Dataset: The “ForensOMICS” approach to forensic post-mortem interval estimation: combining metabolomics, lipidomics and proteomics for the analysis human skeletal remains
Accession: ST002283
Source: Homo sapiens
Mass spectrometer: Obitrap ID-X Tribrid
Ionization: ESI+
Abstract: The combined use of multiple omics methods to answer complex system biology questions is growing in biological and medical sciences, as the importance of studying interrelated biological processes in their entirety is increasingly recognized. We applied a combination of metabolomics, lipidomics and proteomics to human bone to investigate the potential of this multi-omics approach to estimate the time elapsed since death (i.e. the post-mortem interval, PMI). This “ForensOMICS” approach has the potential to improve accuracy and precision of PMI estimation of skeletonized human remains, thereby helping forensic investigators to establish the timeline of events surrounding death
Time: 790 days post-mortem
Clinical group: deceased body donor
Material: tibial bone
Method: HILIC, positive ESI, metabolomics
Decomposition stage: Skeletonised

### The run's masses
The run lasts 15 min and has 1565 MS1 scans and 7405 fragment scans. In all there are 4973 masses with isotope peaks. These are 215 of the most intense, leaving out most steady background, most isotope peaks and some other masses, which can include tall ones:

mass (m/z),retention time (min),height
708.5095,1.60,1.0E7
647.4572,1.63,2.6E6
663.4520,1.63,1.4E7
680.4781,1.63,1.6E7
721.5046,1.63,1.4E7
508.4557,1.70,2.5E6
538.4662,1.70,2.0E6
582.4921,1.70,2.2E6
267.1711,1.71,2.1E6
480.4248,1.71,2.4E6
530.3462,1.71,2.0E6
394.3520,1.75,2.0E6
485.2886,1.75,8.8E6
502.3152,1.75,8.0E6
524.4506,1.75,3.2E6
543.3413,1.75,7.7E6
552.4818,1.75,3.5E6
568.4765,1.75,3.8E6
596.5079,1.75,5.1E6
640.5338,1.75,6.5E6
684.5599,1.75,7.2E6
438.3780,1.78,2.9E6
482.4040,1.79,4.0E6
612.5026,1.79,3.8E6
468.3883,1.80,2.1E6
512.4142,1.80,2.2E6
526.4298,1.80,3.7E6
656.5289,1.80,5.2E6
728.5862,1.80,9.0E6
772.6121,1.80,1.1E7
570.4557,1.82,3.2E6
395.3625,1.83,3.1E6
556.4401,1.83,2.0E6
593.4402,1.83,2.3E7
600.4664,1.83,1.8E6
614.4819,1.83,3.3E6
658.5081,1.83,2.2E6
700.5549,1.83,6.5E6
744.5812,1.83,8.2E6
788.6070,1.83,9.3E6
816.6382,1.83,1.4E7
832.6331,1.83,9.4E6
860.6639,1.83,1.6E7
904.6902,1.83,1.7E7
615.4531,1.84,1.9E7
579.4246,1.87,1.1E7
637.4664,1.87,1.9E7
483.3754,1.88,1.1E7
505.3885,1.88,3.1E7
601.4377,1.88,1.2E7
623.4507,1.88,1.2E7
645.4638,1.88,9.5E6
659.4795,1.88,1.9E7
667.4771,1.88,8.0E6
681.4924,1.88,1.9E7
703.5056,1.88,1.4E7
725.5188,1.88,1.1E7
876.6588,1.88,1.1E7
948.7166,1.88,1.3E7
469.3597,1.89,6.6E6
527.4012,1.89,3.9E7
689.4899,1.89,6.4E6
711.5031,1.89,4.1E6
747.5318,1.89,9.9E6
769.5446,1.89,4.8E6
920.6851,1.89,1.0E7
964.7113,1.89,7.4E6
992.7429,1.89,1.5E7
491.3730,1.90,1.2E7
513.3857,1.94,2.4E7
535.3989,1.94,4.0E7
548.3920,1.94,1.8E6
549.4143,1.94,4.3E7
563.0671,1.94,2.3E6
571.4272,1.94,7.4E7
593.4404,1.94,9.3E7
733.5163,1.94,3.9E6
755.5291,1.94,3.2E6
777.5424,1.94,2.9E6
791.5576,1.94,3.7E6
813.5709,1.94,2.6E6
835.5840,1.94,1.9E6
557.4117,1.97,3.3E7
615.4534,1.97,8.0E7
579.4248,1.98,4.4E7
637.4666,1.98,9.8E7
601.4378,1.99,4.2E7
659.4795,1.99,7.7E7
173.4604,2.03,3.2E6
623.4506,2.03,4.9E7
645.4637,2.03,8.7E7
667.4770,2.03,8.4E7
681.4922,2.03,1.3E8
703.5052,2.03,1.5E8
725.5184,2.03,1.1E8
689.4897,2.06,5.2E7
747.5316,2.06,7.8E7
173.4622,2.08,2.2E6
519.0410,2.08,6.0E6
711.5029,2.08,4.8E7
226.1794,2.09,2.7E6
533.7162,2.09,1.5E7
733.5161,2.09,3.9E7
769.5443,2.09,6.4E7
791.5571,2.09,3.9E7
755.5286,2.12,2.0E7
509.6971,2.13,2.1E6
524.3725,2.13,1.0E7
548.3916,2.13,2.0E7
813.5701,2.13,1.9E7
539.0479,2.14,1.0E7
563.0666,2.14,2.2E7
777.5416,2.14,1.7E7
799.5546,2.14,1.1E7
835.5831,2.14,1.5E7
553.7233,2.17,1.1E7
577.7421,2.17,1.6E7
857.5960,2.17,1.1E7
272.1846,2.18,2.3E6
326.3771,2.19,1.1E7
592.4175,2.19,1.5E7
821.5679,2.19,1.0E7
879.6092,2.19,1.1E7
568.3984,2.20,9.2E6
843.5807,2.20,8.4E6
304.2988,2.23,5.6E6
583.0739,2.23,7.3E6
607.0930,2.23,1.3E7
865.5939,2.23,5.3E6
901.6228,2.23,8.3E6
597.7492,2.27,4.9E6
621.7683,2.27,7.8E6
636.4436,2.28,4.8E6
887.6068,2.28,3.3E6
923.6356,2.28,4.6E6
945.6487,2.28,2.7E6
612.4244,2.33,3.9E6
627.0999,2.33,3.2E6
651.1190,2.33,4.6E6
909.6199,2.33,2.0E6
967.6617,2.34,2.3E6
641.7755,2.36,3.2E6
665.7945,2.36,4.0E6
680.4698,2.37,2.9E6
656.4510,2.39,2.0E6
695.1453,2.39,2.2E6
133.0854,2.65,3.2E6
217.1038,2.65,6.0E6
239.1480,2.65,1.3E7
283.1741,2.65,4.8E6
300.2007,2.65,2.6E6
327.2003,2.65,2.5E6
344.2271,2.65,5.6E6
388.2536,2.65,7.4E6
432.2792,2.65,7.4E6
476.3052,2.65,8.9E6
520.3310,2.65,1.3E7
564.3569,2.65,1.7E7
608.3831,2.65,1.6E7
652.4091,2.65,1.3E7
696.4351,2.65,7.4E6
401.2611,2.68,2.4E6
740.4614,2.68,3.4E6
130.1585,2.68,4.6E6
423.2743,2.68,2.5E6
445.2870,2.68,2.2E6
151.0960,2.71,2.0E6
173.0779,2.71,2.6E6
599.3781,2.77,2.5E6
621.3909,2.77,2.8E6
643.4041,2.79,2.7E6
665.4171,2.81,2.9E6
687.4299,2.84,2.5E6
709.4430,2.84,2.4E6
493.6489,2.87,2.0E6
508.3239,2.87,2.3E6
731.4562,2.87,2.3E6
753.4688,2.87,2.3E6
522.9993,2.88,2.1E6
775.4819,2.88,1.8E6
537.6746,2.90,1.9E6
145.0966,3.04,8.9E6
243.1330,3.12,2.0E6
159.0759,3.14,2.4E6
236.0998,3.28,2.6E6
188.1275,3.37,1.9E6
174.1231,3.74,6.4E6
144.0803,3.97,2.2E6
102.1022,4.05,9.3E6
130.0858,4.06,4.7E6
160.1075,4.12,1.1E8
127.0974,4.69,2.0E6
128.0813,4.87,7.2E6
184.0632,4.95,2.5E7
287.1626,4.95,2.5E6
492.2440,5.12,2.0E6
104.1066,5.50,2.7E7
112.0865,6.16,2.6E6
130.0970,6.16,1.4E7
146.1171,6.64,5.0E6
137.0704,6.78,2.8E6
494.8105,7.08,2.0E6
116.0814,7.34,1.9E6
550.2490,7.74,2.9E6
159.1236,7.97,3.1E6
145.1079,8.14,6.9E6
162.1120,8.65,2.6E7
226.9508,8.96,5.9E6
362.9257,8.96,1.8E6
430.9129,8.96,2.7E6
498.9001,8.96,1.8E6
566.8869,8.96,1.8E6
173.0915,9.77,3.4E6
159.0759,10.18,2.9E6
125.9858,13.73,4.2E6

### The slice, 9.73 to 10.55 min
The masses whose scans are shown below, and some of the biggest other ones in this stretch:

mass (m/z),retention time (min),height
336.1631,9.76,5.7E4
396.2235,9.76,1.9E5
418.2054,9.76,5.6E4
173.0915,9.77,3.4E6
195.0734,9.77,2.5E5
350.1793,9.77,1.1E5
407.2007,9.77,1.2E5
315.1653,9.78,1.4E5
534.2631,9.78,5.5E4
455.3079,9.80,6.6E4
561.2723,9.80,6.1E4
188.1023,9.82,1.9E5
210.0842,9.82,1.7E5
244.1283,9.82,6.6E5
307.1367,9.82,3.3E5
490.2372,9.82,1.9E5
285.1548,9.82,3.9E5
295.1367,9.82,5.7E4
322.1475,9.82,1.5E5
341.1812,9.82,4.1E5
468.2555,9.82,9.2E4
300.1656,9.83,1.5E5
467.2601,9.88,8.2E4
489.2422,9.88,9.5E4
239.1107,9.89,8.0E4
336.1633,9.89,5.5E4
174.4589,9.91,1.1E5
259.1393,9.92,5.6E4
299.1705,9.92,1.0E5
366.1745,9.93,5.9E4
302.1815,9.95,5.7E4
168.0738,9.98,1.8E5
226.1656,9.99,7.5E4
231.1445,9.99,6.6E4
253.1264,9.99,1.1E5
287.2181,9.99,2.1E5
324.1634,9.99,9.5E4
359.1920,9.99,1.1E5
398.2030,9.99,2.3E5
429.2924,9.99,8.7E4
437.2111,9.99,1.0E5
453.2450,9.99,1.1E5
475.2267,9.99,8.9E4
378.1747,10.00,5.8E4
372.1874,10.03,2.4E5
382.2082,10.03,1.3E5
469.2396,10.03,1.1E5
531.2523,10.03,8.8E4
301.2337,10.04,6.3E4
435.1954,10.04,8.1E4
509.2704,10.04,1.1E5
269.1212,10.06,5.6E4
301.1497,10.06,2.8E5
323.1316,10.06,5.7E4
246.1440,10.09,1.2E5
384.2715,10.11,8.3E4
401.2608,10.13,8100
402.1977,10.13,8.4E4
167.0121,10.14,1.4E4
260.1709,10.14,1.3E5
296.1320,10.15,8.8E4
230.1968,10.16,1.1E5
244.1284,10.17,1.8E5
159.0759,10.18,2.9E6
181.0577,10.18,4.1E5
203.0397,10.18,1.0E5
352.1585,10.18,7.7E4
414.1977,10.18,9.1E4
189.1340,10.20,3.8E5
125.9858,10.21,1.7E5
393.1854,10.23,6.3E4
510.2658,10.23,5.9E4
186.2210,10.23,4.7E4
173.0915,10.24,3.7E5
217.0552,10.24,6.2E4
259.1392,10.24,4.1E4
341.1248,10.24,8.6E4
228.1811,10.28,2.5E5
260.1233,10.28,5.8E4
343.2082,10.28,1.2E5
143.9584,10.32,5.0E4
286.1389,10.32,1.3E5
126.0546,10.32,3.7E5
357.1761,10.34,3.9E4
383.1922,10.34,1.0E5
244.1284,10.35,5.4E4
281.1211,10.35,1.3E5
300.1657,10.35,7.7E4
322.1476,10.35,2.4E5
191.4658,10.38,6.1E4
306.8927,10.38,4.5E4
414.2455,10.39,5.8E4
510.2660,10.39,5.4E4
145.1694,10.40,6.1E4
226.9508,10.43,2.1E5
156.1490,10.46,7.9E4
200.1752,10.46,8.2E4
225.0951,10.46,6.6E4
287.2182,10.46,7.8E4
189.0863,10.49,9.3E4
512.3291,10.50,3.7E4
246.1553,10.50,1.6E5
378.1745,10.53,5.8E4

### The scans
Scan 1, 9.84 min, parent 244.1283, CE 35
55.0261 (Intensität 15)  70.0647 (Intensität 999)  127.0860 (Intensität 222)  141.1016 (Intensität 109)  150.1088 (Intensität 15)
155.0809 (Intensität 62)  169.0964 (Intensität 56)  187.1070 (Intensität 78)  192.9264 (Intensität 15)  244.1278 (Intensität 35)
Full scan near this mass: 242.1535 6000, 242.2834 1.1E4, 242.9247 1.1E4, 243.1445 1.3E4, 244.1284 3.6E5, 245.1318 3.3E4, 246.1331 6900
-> Ion C10H18N3O4+, likely [M+H]+ of C10H17N3O4; structure open.
Fragment ions:
  70.0647 C4H8N+
  127.0860 C6H11N2O+
  141.1016 C7H13N2O+
  155.0809 C7H11N2O2+
  169.0964 C8H13N2O2+
  187.1070 C8H15N2O3+
  244.1278 C10H18N3O4+ (precursor)
Candidates for C10H17N3O4 [M+H]+, with the chance of each:
  21% Gly-Pro-Ala, CC(NC(=O)C1CCCN1C(=O)CN)C(=O)O
  5% Pro-Ala-Gly, CC(NC(=O)C1CCCN1)C(=O)NCC(=O)O
  74% other

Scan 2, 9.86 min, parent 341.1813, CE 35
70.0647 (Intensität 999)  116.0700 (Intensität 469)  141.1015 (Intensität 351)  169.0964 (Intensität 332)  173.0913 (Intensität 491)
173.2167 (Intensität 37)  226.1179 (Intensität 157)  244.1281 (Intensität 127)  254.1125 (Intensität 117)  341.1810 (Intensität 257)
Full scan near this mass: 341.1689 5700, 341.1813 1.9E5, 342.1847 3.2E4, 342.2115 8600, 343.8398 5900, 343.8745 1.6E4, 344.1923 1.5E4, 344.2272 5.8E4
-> Ion C15H25N4O5+, likely [M+H]+ of C15H24N4O5; structure open. Likely class: Polypeptides.
Fragment ions:
  70.0647 C4H8N+
  116.0700 C5H10NO2+
  141.1015 C7H13N2O+
  169.0964 C8H13N2O2+
  173.0913 C7H13N2O3+
  226.1179 C10H16N3O3+
  244.1281 C10H18N3O4+
  254.1125 C11H16N3O4+
  341.1810 C15H25N4O5+ (precursor)
Candidates for C15H24N4O5 [M+H]+, with the chance of each:
  23% CC(NC(=O)C1CCCN1)C(=O)NCC(=O)N1CCCC1C(=O)O (in silico)
  77% other

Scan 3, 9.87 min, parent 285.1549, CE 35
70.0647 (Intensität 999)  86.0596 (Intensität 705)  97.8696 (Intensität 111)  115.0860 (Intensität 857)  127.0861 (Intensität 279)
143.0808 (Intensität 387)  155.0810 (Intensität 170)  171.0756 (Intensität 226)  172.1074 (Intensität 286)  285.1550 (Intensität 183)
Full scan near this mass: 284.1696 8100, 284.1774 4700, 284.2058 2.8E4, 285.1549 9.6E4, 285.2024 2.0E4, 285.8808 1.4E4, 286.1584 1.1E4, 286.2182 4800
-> Ion C12H21N4O4+, likely [M+H]+ of C12H20N4O4; structure open.
Fragment ions:
  70.0647 C4H8N+
  86.0596 C4H8NO+
  115.0860 C5H11N2O+
  127.0861 C6H11N2O+
  143.0808 C6H11N2O2+
  155.0810 C7H11N2O2+
  171.0756 C7H11N2O3+
  172.1074 C7H14N3O2+
  285.1550 C12H21N4O4+ (precursor)
Candidates for C12H20N4O4 [M+H]+, with the chance of each:
  21% NC(=O)C1CCCN1C(=O)CNC(=O)C1CC(O)CN1 (in silico)
  79% other

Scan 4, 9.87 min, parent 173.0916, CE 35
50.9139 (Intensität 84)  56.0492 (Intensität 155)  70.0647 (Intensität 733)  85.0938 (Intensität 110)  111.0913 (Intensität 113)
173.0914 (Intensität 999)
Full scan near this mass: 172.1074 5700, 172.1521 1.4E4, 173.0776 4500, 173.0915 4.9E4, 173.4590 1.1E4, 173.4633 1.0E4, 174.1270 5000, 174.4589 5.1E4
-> Ion formula C7H13N2O3+; adduct and structure open. Possibly formed in the source.
Fragment ions:
  56.0492 C3H6N+
  70.0647 C4H8N+
  111.0913 C6H11N2+
  173.0914 C7H13N2O3+ (precursor)

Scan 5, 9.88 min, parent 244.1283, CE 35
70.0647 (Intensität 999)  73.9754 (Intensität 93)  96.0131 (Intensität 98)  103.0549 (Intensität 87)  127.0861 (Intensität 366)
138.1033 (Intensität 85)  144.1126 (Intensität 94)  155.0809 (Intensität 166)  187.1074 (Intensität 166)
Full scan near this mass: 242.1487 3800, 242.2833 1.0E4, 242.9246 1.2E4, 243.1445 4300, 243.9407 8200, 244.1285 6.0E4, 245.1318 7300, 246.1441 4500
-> Comes out with scan 2, which has this ion among its fragments, so it may be a piece broken off in the ion source. Going by this scan only: Ion formula C10H18N3O4+; adduct and structure open.
Fragment ions:
  70.0647 C4H8N+
  127.0861 C6H11N2O+
  144.1126 C6H14N3O+
  155.0809 C7H11N2O2+
  187.1074 C8H15N2O3+

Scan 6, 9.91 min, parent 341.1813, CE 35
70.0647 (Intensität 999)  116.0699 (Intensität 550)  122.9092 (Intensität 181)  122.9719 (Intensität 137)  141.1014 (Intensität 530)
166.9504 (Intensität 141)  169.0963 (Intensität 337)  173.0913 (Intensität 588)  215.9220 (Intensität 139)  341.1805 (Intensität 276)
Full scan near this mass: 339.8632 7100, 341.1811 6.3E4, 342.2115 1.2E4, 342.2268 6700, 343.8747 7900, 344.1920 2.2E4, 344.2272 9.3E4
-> Ion C15H25N4O5+, likely [M+H]+ of C15H24N4O5; structure open.
Fragment ions:
  70.0647 C4H8N+
  116.0699 C5H10NO2+
  141.1014 C7H13N2O+
  169.0963 C8H13N2O2+
  173.0913 C7H13N2O3+
  341.1805 C15H25N4O5+ (precursor)
Candidates for C15H24N4O5 [M+H]+, with the chance of each:
  23% CC(NC(=O)C1CCCN1)C(=O)NCC(=O)N1CCCC1C(=O)O (in silico)
  77% other

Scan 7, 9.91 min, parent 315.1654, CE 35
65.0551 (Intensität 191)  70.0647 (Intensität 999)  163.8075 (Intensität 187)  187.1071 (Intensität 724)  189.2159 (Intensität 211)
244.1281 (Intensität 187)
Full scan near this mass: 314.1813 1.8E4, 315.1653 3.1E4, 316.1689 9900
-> Ion C13H23N4O5+, likely [M+H]+ of C13H22N4O5; structure open.
Fragment ions:
  70.0647 C4H8N+
  187.1071 C8H15N2O3+
  244.1281 C10H18N3O4+
Candidates for C13H22N4O5 [M+H]+, with the chance of each:
  21% CC(N)C(=O)NCC(=O)N1CCCC1C(=O)NC(C)C(=O)O (in silico)
  79% other

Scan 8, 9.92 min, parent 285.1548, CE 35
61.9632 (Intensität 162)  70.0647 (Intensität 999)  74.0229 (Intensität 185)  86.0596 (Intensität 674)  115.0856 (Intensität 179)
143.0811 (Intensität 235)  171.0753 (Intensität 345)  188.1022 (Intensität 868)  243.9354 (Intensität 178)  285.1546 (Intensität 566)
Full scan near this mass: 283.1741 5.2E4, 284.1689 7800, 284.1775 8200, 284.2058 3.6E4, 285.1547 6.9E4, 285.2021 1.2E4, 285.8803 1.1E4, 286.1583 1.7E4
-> Ion C12H21N4O4+, likely [M+H]+ of C12H20N4O4; structure open.
Fragment ions:
  70.0647 C4H8N+
  74.0229 C2H4NO2+
  86.0596 C4H8NO+
  115.0856 C5H11N2O+
  143.0811 C6H11N2O2+
  171.0753 C7H11N2O3+
  188.1022 C7H14N3O3+
  285.1546 C12H21N4O4+ (precursor)
Candidates for C12H20N4O4 [M+H]+, with the chance of each:
  21% NC(=O)CNC(=O)C1CC(O)CN1C(=O)C1CCCN1 (in silico)
  79% other

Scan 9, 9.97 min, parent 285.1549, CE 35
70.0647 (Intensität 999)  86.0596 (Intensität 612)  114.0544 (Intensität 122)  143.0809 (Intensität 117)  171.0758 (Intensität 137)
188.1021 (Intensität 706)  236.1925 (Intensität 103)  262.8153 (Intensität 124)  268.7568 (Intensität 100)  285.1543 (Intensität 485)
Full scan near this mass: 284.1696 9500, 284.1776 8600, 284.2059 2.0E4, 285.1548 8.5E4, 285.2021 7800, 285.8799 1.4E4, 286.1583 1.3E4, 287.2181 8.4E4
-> Ion C12H21N4O4+, likely [M+H]+ of C12H20N4O4; structure open. Likely class: Carboxylic acids and derivatives.
Fragment ions:
  70.0647 C4H8N+
  86.0596 C4H8NO+
  114.0544 C5H8NO2+
  143.0809 C6H11N2O2+
  171.0758 C7H11N2O3+
  188.1021 C7H14N3O3+
  285.1543 C12H21N4O4+ (precursor)
Candidates for C12H20N4O4 [M+H]+, with the chance of each:
  21% NC(=O)CNC(=O)C1CC(O)CN1C(=O)C1CCCN1 (in silico)
  79% other

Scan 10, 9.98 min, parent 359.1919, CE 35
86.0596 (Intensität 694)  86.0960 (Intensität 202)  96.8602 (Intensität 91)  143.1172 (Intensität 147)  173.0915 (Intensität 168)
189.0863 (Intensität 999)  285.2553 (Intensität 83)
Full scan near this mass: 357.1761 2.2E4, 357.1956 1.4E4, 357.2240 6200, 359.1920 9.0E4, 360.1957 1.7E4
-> Ion C15H27N4O6+, likely [M+H]+ of C15H26N4O6; structure open. Likely class: Carboxylic acids and derivatives.
Fragment ions:
  86.0596 C4H8NO+
  86.0960 C5H12N+
  143.1172 C7H15N2O+
  173.0915 C7H13N2O3+
  189.0863 C7H13N2O4+
Candidates for C15H26N4O6 [M+H]+, with the chance of each:
  10% CC(C)CC(NC(=O)CN)C(=O)N1CC(O)CC1C(=O)NCC(=O)O (in silico)
  4% CCC(C)C(NC(=O)CN)C(=O)N1CC(O)CC1C(=O)NCC(=O)O (in silico)
  86% other

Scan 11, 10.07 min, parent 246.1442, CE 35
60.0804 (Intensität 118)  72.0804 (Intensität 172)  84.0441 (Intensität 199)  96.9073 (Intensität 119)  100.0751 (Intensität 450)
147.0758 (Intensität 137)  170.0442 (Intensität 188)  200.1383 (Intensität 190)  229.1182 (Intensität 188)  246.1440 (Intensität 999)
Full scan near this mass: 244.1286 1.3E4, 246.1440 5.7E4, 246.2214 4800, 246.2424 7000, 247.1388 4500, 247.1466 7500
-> Ion formula C10H20N3O4+; adduct and structure open.
Fragment ions:
  60.0804 C3H10N+
  72.0804 C4H10N+
  84.0441 C4H6NO+
  100.0751 C5H10NO+
  147.0758 C5H11N2O3+
  200.1383 C9H18N3O2+
  246.1440 C10H20N3O4+ (precursor)

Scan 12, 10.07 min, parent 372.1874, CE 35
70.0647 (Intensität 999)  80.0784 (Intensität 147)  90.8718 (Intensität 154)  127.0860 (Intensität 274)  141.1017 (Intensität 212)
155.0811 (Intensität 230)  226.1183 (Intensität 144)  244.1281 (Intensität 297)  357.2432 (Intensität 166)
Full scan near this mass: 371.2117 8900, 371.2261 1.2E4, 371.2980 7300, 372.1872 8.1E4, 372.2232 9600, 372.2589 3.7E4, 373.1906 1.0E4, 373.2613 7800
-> Ion C15H26N5O6+, likely [M+H]+ of C15H25N5O6; structure open. Likely class: Polypeptides.
Fragment ions:
  70.0647 C4H8N+
  127.0860 C6H11N2O+
  141.1017 C7H13N2O+
  155.0811 C7H11N2O2+
  226.1183 C10H16N3O3+
  244.1281 C10H18N3O4+
Candidates for C15H25N5O6 [M+H]+, with the chance of each:
  47% CC(NC(=O)CNC(=O)C(C)NC(=O)C1CCCN1C(=O)CN)C(=O)O
  53% other

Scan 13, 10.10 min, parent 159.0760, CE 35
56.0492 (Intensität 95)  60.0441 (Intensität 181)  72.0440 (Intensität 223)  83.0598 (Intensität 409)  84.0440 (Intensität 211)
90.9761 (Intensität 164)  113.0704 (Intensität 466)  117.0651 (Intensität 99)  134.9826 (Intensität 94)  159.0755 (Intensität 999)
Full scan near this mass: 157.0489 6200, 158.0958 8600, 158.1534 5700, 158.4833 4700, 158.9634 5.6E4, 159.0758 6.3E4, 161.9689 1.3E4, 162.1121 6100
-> Ion C6H11N2O3+, likely [M+H]+ of C6H10N2O3; structure open.
Fragment ions:
  56.0492 C3H6N+
  60.0441 C2H6NO+
  72.0440 C3H6NO+
  83.0598 C4H7N2+
  84.0440 C4H6NO+
  113.0704 C5H9N2O+
  117.0651 C4H9N2O2+
  159.0755 C6H11N2O3+ (precursor)
Candidates for C6H10N2O3 [M+H]+, with the chance of each:
  42% 5-hydroxyectoine, CC1=NC(C(=O)O)C(O)CN1
  58% other

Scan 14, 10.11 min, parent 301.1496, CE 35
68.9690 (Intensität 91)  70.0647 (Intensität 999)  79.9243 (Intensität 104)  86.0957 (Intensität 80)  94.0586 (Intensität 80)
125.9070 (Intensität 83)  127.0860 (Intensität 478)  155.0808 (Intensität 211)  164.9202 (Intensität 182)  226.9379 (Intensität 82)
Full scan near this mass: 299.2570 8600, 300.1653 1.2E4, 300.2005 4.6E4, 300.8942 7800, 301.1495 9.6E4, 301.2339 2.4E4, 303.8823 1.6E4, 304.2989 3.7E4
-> Ion C12H21N4O5+, likely [M+H]+ of C12H20N4O5; structure open.
Fragment ions:
  70.0647 C4H8N+
  86.0957 C5H12N+
  127.0860 C6H11N2O+
  155.0808 C7H11N2O2+
Candidates for C12H20N4O5 [M+H]+, with the chance of each:
  14% CC(NC(=O)C1CCCN1C(=O)CN)C(=O)NCC(=O)O (in silico)
  86% other

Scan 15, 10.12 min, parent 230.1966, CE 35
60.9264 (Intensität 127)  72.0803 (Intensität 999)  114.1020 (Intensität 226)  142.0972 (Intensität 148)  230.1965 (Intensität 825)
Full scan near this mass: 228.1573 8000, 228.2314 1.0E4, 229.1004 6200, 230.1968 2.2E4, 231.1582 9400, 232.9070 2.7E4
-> Ion C10H24N5O+, likely [M+H]+ of C10H23N5O; structure open.
Fragment ions:
  72.0803 C4H10N+
  114.1020 C5H12N3+
  142.0972 C6H12N3O+
  230.1965 C10H24N5O+ (precursor)
Candidates for C10H23N5O [M+H]+, with the chance of each:
  15% CC(C)C(N)C(=O)NCCCCNC(=N)N (in silico)
  4% CC(C)C(NC(=O)C(N)CCCN)C(=N)N
  3% N=C(NCCCCN)NCCCCNC=O (in silico)
  78% other

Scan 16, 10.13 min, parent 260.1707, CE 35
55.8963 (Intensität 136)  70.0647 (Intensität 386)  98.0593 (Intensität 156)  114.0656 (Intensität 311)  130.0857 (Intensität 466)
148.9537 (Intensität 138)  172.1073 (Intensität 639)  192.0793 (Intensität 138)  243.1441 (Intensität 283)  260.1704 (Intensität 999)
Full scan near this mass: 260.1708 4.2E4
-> Ion C10H22N5O3+, likely [M+H]+ of C10H21N5O3; structure open. Likely class: Carboxylic acids and derivatives.
Fragment ions:
  70.0647 C4H8N+
  98.0593 C5H8NO+
  114.0656 C4H8N3O+
  130.0857 C6H12NO2+
  172.1073 C7H14N3O2+
  243.1441 C10H19N4O3+
  260.1704 C10H22N5O3+ (precursor)

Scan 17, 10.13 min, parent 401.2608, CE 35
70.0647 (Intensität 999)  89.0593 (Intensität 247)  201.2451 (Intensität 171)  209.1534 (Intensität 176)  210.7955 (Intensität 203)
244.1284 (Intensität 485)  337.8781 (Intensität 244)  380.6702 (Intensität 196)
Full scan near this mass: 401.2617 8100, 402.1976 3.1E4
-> No formula scored well. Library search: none.

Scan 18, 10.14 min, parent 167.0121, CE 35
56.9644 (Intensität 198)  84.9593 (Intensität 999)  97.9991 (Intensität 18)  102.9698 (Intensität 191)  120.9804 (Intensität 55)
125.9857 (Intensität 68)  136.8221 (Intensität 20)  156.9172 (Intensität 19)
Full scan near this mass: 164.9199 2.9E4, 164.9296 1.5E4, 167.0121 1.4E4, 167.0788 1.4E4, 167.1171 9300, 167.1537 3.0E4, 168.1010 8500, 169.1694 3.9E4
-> Reads as calcium adduct ion (CaC5H7N2O2+). The spectrum may be mixed.

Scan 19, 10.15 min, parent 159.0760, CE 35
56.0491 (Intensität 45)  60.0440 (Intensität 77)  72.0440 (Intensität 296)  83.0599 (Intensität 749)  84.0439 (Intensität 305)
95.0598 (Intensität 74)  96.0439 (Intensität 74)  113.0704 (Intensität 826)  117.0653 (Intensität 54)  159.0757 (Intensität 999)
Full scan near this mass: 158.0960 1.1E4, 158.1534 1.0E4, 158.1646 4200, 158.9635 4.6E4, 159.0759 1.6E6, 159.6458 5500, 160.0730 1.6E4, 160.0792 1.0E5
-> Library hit: 5-hydroxyectoine; C6H10N2O3; [M+H]+; C1NC(C)=NC(C(=O)O)C1O. Isomers are not excluded.
Fragment ions:
  56.0491 C3H6N+
  60.0440 C2H6NO+
  72.0440 C3H6NO+
  83.0599 C4H7N2+
  84.0439 C4H6NO+
  95.0598 C5H7N2+
  96.0439 C5H6NO+
  113.0704 C5H9N2O+
  117.0653 C4H9N2O2+
  159.0757 C6H11N2O3+ (precursor)

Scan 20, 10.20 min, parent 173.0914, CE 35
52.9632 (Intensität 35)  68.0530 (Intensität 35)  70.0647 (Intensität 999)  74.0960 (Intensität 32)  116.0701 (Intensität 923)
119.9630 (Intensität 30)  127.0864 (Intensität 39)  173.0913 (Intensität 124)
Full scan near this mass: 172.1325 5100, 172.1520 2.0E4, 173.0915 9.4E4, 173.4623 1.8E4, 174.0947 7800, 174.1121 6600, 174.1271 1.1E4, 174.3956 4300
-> Ion formula C7H13N2O3+; adduct and structure open.
Fragment ions:
  70.0647 C4H8N+
  116.0701 C5H10NO2+
  173.0913 C7H13N2O3+ (precursor)

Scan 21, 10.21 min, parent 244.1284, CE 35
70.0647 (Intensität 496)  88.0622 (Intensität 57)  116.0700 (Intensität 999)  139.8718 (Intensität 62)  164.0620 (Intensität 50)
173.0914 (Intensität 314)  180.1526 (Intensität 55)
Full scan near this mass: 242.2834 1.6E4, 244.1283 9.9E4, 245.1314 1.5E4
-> Ion formula C10H18N3O4+; adduct and structure open.
Fragment ions:
  70.0647 C4H8N+
  116.0700 C5H10NO2+
  173.0914 C7H13N2O3+

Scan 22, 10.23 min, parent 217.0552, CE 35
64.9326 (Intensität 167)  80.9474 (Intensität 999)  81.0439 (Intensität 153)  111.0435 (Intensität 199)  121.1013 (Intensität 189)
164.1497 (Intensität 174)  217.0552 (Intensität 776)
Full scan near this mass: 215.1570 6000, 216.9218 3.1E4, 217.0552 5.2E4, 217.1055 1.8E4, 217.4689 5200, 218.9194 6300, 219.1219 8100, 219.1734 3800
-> No formula scored well. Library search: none. The spectrum may be mixed.

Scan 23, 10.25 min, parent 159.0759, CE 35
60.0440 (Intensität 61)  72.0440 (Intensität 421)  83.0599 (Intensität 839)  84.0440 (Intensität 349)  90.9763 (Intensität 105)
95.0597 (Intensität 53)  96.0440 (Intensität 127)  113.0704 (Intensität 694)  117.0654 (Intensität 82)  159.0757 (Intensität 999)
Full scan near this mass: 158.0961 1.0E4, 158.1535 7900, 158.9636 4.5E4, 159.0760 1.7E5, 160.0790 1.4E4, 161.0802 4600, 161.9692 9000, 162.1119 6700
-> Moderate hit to 5-hydroxyectoine, CC1=NC(C(=O)O)C(O)CN1; C6H10N2O3 as [M+H]+. The formula is firmer than the structure.
Fragment ions:
  60.0440 C2H6NO+
  72.0440 C3H6NO+
  83.0599 C4H7N2+
  84.0440 C4H6NO+
  95.0597 C5H7N2+
  96.0440 C5H6NO+
  113.0704 C5H9N2O+
  117.0654 C4H9N2O2+
  159.0757 C6H11N2O3+ (precursor)

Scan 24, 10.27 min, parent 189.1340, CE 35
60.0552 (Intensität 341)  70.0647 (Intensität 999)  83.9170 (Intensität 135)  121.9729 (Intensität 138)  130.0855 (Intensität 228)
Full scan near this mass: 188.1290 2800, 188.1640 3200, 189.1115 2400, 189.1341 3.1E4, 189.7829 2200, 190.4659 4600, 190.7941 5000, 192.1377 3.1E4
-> Ion C7H17N4O2+, likely [M+H]+ of C7H16N4O2; structure open.
Fragment ions:
  70.0647 C4H8N+
  130.0855 C6H12NO2+
Candidates for C7H16N4O2 [M+H]+, with the chance of each:
  22% Arginine methyl ester, COC(=O)C(N)CCCN=C(N)N
  78% other

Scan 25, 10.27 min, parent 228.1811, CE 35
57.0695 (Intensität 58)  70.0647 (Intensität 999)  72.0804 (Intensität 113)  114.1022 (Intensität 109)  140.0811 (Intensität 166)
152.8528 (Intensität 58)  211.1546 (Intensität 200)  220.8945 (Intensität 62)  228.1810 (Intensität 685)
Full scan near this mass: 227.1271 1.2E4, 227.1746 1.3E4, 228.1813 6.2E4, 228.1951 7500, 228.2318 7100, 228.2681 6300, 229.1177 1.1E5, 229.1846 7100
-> Ion C10H22N5O+, likely [M+H]+ of C10H21N5O; structure open. Likely class: Carboxylic acids and derivatives.
Fragment ions:
  57.0695 C4H9+
  70.0647 C4H8N+
  72.0804 C4H10N+
  114.1022 C5H12N3+
  140.0811 C6H10N3O+
  211.1546 C10H19N4O+
  228.1810 C10H22N5O+ (precursor)
Candidates for C10H21N5O [M+H]+, with the chance of each:
  16% N=C(N)NCCCCNC(=O)C1CCCN1 (in silico)
  84% other

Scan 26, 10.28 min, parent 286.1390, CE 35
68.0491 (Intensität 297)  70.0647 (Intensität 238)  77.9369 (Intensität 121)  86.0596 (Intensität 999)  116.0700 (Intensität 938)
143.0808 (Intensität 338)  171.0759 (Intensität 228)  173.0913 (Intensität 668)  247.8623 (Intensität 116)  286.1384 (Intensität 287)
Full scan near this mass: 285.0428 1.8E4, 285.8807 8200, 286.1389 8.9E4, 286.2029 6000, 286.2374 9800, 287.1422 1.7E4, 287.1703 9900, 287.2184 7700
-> Ion C12H20N3O5+, likely [M+H]+ of C12H19N3O5; structure open. Likely class: Carboxylic acids and derivatives.
Fragment ions:
  68.0491 C4H6N+
  70.0647 C4H8N+
  86.0596 C4H8NO+
  116.0700 C5H10NO2+
  143.0808 C6H11N2O2+
  171.0759 C7H11N2O3+
  173.0913 C7H13N2O3+
  286.1384 C12H20N3O5+ (precursor)
Candidates for C12H19N3O5 [M+H]+, with the chance of each:
  22% O=C(NCC(=O)N1CCCC1C(=O)O)C1CC(O)CN1 (in silico)
  78% other

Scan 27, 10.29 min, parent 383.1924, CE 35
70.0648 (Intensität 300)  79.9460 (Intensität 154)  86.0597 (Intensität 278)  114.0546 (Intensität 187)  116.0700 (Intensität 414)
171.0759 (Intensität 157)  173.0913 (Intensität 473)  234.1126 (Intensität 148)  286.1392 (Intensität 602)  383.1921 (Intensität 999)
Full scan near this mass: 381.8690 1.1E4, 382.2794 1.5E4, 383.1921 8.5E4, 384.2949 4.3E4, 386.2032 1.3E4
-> Ion C17H27N4O6+, likely [M+H]+ of C17H26N4O6; structure open.
Fragment ions:
  70.0648 C4H8N+
  86.0597 C4H8NO+
  114.0546 C5H8NO2+
  116.0700 C5H10NO2+
  171.0759 C7H11N2O3+
  173.0913 C7H13N2O3+
  286.1392 C12H20N3O5+
  383.1921 C17H27N4O6+ (precursor)
Candidates for C17H26N4O6 [M+H]+, with the chance of each:
  20% O=C(O)C1CCCN1C(=O)CNC(=O)C1CC(O)CN1C(=O)C1CCCN1 (in silico)
  80% other

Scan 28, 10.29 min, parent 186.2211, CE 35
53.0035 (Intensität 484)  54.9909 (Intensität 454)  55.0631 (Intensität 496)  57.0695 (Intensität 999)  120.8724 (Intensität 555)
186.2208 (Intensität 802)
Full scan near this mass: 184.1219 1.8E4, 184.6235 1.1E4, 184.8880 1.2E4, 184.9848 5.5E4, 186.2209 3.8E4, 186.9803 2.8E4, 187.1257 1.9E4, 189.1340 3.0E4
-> Ion formula C12H28N+; adduct and structure open. Much of the strong signal is not assigned to this ion.

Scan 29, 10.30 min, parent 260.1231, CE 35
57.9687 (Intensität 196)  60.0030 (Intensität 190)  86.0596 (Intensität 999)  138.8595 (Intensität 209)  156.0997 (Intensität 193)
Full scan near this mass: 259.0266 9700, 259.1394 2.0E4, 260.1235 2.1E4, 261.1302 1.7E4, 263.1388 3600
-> Tentative composition C10H18N3O5+.
Fragment ions:
  86.0596 C4H8NO+
Candidates for C10H17N3O5 [M+H]+, with the chance of each:
  28% Hydroxyprolyl-Glutamine, NC(=O)CCC(NC(=O)C1CC(O)CN1)C(=O)O
  72% other

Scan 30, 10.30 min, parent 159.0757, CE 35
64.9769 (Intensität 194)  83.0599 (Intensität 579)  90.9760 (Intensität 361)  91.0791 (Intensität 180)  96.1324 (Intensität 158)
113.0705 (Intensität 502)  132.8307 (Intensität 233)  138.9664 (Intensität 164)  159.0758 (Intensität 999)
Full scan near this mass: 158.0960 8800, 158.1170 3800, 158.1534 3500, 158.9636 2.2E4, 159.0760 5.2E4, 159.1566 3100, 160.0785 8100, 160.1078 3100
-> [M+H]+ of C6H10N2O3; a weak lead is 5-hydroxyectoine, CC1=NC(C(=O)O)C(O)CN1 or something close to it.

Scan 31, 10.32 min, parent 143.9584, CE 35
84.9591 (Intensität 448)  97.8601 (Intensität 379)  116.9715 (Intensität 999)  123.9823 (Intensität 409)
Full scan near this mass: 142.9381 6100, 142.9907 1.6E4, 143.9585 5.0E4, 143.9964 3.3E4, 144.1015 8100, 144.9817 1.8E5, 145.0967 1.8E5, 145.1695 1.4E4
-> Reads as inorganic or metal-containing ion. The spectrum may be mixed.

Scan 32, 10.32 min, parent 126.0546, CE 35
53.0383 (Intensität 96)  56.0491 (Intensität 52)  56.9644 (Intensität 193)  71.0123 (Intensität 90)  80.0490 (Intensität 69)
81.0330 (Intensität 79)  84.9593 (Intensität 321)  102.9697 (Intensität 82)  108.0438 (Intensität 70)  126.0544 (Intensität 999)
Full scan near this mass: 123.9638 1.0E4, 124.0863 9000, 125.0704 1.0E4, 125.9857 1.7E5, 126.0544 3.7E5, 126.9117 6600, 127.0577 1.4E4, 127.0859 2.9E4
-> Ion C6H8NO2+, likely [M+H]+ of C6H7NO2; structure open.

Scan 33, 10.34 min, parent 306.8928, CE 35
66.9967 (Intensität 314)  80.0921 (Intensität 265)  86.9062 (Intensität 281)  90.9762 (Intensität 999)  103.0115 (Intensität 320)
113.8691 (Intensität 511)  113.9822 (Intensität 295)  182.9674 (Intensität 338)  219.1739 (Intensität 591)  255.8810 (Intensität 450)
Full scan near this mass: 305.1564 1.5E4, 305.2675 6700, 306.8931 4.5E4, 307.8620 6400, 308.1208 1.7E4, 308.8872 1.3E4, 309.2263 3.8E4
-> Reads as inorganic or metal-containing ion.

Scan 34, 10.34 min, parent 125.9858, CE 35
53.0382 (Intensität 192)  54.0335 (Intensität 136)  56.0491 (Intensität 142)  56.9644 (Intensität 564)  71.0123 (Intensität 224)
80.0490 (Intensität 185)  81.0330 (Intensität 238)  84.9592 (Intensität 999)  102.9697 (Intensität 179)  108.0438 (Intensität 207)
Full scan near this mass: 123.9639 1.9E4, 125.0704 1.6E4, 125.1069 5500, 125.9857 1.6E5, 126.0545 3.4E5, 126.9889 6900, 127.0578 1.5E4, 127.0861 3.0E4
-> Reads as calcium adduct ion (CaC3H4NO2+). The spectrum may be mixed.

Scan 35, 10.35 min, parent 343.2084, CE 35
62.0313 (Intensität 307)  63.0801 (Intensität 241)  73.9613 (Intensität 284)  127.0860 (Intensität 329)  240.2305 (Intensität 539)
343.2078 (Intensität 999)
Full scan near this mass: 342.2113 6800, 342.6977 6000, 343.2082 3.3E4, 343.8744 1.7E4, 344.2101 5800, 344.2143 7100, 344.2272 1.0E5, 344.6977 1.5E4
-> Tentative composition C14H27N6O4+. A better scan would help confirm this.

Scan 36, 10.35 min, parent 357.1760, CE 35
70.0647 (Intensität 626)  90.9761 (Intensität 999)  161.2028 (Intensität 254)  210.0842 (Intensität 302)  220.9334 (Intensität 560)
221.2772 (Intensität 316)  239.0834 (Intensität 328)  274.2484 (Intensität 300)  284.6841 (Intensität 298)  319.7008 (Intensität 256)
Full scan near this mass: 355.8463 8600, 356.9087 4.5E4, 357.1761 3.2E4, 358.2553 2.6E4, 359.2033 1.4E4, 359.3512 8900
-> Ion formula C15H25N4O6+; adduct and structure open. A better scan would help confirm this. Much of the strong signal is not assigned to this ion. The spectrum may be mixed.

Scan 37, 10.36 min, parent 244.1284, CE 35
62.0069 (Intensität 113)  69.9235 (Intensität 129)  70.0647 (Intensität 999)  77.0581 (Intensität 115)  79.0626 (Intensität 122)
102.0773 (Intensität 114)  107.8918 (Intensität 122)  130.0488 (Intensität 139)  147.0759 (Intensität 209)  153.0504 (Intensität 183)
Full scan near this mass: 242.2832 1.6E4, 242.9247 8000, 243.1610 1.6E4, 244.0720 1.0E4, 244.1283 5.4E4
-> Likely Pro-Gln, NC(=O)CCC(NC(=O)C1CCCN1)C(=O)O or a close isomer (C10H17N3O4, [M+H]+). A better scan would help confirm this.
Fragment ions:
  70.0647 C4H8N+
  130.0488 C5H8NO3+
  147.0759 C5H11N2O3+

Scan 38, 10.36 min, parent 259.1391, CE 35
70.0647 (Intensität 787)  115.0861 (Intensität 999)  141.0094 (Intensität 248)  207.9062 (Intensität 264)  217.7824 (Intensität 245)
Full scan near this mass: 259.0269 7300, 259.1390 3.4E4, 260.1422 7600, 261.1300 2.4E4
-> Tentative composition C10H19N4O4+.
Fragment ions:
  70.0647 C4H8N+
  115.0861 C5H11N2O+
Candidates for C10H18N4O4 [M+H]+, with the chance of each:
  10% NC(=O)C1CCCN1C(=O)CNC(=O)C(N)CO (in silico)
  4% NCC(=O)NC(CO)C(=O)N1CCCC1C(N)=O (in silico)
  86% other

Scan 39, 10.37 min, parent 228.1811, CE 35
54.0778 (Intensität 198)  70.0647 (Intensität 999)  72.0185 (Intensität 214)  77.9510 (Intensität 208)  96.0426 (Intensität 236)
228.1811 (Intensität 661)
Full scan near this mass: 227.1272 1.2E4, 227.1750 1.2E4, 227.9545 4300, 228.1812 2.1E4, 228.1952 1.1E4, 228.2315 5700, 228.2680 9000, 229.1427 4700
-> Ion C10H22N5O+, likely [M+H]+ of C10H21N5O; structure open. A better scan would help confirm this. The spectrum may be mixed.
Fragment ions:
  70.0647 C4H8N+
  228.1811 C10H22N5O+ (precursor)
Candidates for C10H21N5O [M+H]+, with the chance of each:
  14% N=C(N)NCCCCNC(=O)C1CCCN1 (in silico)
  86% other

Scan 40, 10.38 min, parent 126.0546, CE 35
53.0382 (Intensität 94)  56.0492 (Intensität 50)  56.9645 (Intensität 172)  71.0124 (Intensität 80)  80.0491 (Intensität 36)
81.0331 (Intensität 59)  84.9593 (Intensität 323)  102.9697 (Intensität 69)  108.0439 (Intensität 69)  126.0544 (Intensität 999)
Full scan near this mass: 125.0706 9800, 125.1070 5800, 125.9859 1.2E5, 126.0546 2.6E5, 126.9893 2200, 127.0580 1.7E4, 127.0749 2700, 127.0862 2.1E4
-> Ion C6H8NO2+, likely [M+H]+ of C6H7NO2; structure open.

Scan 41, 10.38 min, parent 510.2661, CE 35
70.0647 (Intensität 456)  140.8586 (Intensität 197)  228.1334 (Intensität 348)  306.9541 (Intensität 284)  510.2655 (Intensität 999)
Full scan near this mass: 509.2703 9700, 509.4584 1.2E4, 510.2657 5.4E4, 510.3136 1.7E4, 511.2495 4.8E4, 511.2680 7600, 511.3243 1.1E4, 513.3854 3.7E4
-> Ion C22H36N7O7+, likely [M+H]+ of C22H35N7O7; structure open. A better scan would help confirm this.
Fragment ions:
  70.0647 C4H8N+
  228.1334 C10H18N3O3+
  510.2655 C22H36N7O7+ (precursor)

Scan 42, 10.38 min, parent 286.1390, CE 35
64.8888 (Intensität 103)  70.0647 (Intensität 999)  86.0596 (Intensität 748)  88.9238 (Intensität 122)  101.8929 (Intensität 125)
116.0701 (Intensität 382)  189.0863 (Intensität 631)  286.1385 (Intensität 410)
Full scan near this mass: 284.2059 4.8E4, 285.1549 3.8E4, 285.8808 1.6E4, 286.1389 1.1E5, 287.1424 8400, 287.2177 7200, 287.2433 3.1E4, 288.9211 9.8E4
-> [M+H]+ of C12H19N3O5; a weak lead is O=C(O)CNC(=O)C1CC(O)CN1C(=O)C1CCCN1 or something close to it.
Fragment ions:
  70.0647 C4H8N+
  86.0596 C4H8NO+
  116.0701 C5H10NO2+
  189.0863 C7H13N2O4+
  286.1385 C12H20N3O5+ (precursor)

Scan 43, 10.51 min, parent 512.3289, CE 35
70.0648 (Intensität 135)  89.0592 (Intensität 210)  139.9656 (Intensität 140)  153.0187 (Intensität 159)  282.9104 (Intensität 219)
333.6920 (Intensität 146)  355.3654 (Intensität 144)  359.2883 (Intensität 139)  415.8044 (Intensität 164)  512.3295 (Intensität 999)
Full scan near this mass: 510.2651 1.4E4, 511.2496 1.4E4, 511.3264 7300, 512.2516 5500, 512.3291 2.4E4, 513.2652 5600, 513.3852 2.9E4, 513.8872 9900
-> Tentative composition C38H42N+. Possibly formed in the source. Much of the strong signal is not assigned to this ion.

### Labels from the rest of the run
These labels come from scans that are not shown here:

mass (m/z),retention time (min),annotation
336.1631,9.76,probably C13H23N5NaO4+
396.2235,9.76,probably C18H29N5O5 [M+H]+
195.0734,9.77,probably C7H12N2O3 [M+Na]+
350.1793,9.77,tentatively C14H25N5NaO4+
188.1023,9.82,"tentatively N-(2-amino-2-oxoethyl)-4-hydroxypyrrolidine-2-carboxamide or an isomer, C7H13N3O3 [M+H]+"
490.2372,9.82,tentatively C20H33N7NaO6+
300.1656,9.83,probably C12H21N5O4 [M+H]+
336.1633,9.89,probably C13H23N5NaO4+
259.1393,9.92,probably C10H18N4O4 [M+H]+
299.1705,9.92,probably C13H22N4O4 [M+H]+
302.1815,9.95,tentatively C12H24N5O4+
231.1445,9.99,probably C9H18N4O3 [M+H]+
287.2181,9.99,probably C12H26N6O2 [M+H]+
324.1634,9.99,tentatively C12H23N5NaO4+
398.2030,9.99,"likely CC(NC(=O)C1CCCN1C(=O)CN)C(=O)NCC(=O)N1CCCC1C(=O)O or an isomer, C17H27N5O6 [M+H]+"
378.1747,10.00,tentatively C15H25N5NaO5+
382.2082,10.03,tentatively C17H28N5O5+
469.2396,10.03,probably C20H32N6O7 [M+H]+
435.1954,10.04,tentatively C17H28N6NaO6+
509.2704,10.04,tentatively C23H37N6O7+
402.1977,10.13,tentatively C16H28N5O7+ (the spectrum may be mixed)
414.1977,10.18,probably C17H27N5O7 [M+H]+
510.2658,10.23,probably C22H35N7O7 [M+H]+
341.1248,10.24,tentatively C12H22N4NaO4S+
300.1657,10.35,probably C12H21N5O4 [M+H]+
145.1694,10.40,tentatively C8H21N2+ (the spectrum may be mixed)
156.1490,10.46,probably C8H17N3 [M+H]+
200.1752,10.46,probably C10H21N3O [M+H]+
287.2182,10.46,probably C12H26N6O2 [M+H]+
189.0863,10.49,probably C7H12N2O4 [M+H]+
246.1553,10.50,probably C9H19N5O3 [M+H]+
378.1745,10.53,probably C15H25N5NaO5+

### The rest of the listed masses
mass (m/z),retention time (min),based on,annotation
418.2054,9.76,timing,probably [M+Na]+ of the molecule that gives 396.2235 (C18H29N5O5)
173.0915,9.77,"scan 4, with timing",probably [M+H]+ of the molecule that gives 195.0734 (C7H12N2O3)
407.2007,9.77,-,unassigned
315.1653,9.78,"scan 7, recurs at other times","probably C13H22N4O5 [M+H]+ (perhaps background, or a peak's tail)"
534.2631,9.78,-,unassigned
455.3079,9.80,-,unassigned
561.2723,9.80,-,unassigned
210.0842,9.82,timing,probably [M+Na]+ of the molecule that gives 188.1023 (C7H13N3O3)
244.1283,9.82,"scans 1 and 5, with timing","C10H18N3O4+, probably an in-source fragment of the molecule that gives 341.1812 (C15H24N4O5)"
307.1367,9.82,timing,probably [M+Na]+ of the molecule that gives 285.1548 (C12H20N4O4)
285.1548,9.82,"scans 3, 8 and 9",probably C12H20N4O4 [M+H]+
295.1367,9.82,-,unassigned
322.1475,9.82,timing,probably [M+Na]+ of the molecule that gives 300.1656 (C12H21N5O4)
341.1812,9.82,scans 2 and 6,probably C15H24N4O5 [M+H]+
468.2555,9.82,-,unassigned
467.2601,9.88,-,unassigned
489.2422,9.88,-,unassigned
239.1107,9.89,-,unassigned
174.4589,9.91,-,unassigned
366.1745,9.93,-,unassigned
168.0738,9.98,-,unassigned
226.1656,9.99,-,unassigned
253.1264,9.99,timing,probably [M+Na]+ of the molecule that gives 231.1445 (C9H18N4O3)
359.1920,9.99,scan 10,probably C15H26N4O6 [M+H]+
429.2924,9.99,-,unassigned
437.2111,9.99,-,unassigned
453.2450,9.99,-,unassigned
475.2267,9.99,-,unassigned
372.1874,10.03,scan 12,probably C15H25N5O6 [M+H]+
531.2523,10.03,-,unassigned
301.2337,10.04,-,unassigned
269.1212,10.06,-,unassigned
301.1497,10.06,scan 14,probably C12H20N4O5 [M+H]+
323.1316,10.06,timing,probably [M+Na]+ of the molecule that gives 301.1497 (C12H20N4O5)
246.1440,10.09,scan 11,C10H20N3O4+
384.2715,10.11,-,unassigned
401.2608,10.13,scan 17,unassigned
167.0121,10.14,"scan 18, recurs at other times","probably a calcium adduct ion (perhaps background, or a peak's tail)"
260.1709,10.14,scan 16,probably C10H21N5O3 [M+H]+
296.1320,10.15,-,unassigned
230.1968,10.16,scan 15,probably C10H23N5O [M+H]+
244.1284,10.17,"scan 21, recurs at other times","C10H18N3O4+ (perhaps background, or a peak's tail)"
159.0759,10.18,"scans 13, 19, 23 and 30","putatively 5-hydroxyectoine, C6H10N2O3 [M+H]+"
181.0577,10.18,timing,probably [M+Na]+ of the molecule that gives 159.0759 (putatively 5-hydroxyectoine)
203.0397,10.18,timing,probably [M+2Na-H]+ of the molecule that gives 159.0759 (putatively 5-hydroxyectoine)
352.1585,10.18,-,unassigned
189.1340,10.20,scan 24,probably C7H16N4O2 [M+H]+
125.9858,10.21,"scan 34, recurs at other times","probably a calcium adduct ion (perhaps background, or a peak's tail)"
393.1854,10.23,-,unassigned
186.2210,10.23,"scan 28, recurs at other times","probably C12H28N+ (the spectrum may be mixed) (perhaps background, or a peak's tail)"
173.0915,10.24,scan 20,C7H13N2O3+
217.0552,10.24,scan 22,unassigned
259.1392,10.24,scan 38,tentatively C10H19N4O4+
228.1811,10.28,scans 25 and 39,probably C10H21N5O [M+H]+
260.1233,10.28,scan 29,tentatively C10H18N3O5+
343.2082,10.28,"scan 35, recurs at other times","tentatively C14H27N6O4+ (perhaps background, or a peak's tail)"
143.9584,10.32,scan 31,probably an inorganic or metal-containing ion
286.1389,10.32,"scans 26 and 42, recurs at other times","tentatively O=C(O)CNC(=O)C1CC(O)CN1C(=O)C1CCCN1 or an isomer, C12H19N3O5 [M+H]+ (perhaps background, or a peak's tail)"
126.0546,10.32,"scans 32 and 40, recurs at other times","probably C6H7NO2 [M+H]+ (perhaps background, or a peak's tail)"
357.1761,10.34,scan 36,probably C15H25N4O6+ (the spectrum may be mixed)
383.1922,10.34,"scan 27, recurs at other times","probably C17H26N4O6 [M+H]+ (perhaps background, or a peak's tail)"
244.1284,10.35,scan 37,"likely Pro-Gln or an isomer, C10H17N3O4 [M+H]+"
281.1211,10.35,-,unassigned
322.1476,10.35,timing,probably [M+Na]+ of the molecule that gives 300.1657 (C12H21N5O4)
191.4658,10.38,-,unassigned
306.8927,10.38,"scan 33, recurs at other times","probably an inorganic or metal-containing ion (perhaps background, or a peak's tail)"
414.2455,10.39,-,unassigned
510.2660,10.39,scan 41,probably C22H35N7O7 [M+H]+
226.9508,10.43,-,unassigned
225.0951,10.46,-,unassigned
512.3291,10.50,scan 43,tentatively C38H42N+ (the spectrum may be mixed)

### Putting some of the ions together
- At 9.76 min, 2 masses probably come from one molecule, C18H29N5O5: 396.2235 [M+H]+ and 418.2054 [M+Na]+.
- At 9.77 min, 2 masses probably come from one molecule, C7H12N2O3: 195.0734 [M+Na]+ and 173.0915 [M+H]+.
- At 9.82 min, 2 masses probably come from one molecule, tentatively N-(2-amino-2-oxoethyl)-4-hydroxypyrrolidine-2-carboxamide or an isomer (C7H13N3O3): 188.1023 [M+H]+ and 210.0842 [M+Na]+.
- At 9.82 min, 2 masses probably come from one molecule, C15H24N4O5: 341.1812 [M+H]+ and 244.1283 fragment.
- At 9.82 min, 2 masses probably come from one molecule, C12H20N4O4: 285.1548 [M+H]+ and 307.1367 [M+Na]+.
- At 9.83 min, 2 masses probably come from one molecule, C12H21N5O4: 300.1656 [M+H]+ and 322.1475 [M+Na]+.
- At 9.99 min, 2 masses probably come from one molecule, C9H18N4O3: 231.1445 [M+H]+ and 253.1264 [M+Na]+.
- At 10.06 min, 2 masses probably come from one molecule, C12H20N4O5: 301.1497 [M+H]+ and 323.1316 [M+Na]+.
- At 10.18 min, 3 masses probably come from one molecule, putatively 5-hydroxyectoine (C6H10N2O3): 159.0759 [M+H]+, 181.0577 [M+Na]+ and 203.0397 [M+2Na-H]+.
- At 10.35 min, 2 masses probably come from one molecule, C12H21N5O4: 300.1657 [M+H]+ and 322.1476 [M+Na]+.